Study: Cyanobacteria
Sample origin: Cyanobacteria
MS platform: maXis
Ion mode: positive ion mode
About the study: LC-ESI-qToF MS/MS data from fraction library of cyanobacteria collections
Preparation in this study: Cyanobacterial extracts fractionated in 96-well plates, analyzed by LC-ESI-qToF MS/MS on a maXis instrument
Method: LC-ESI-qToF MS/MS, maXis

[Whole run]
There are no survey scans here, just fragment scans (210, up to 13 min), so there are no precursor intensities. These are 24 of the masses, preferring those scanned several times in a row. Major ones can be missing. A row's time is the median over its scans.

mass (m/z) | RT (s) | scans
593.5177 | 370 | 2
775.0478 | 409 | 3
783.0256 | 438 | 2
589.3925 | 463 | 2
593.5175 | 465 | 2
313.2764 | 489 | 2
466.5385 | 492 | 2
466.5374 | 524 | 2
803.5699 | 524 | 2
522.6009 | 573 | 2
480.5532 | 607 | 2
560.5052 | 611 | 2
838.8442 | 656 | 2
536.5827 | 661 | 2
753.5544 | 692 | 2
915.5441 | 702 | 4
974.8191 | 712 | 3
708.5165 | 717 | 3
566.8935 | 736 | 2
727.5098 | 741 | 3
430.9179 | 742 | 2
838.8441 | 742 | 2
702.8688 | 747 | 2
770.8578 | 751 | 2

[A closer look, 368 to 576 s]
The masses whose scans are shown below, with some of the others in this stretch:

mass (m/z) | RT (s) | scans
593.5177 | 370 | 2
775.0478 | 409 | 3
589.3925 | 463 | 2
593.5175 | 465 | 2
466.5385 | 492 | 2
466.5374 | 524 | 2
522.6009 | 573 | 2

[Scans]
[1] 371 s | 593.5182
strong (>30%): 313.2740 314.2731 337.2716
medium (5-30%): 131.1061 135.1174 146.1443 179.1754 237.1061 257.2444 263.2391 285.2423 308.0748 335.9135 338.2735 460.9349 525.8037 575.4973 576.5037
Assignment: Tentative composition C37H69O5+.
Peaks:
  131.1061 C7H15O2+
  135.1174 C10H15+
  257.2444 C16H33O2+
  263.2391 C18H31O+
  285.2423 C17H33O3+
  313.2740 C19H37O3+
  337.2716 C21H37O3+
  575.4973 C37H67O4+ (H2O lost)

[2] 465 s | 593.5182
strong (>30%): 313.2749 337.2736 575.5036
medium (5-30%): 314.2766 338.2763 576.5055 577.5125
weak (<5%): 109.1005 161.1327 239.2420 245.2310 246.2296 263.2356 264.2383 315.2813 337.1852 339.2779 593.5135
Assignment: Ion C37H69O5+, likely [M+H]+ of C37H68O5; structure open. Confidence 0.93. Likely class: Glycerolipids. This scan alone may not settle the call.
Peaks:
  263.2356 C18H31O+
  313.2749 C19H37O3+
  337.2736 C21H37O3+
  575.5036 C37H67O4+ (H2O lost)
  593.5135 C37H69O5+ (precursor)

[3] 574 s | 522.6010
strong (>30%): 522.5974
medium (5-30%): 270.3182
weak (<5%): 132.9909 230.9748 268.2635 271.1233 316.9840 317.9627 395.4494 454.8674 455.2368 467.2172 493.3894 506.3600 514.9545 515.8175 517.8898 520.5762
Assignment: Tentative composition C36H76N+. This scan alone may not settle the call.

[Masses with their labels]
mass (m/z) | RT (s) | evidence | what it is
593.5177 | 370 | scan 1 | tentatively C37H69O5+
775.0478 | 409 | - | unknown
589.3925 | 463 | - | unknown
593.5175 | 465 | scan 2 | probably C37H68O5 [M+H]+
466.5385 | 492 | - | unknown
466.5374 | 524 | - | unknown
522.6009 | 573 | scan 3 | tentatively C36H76N+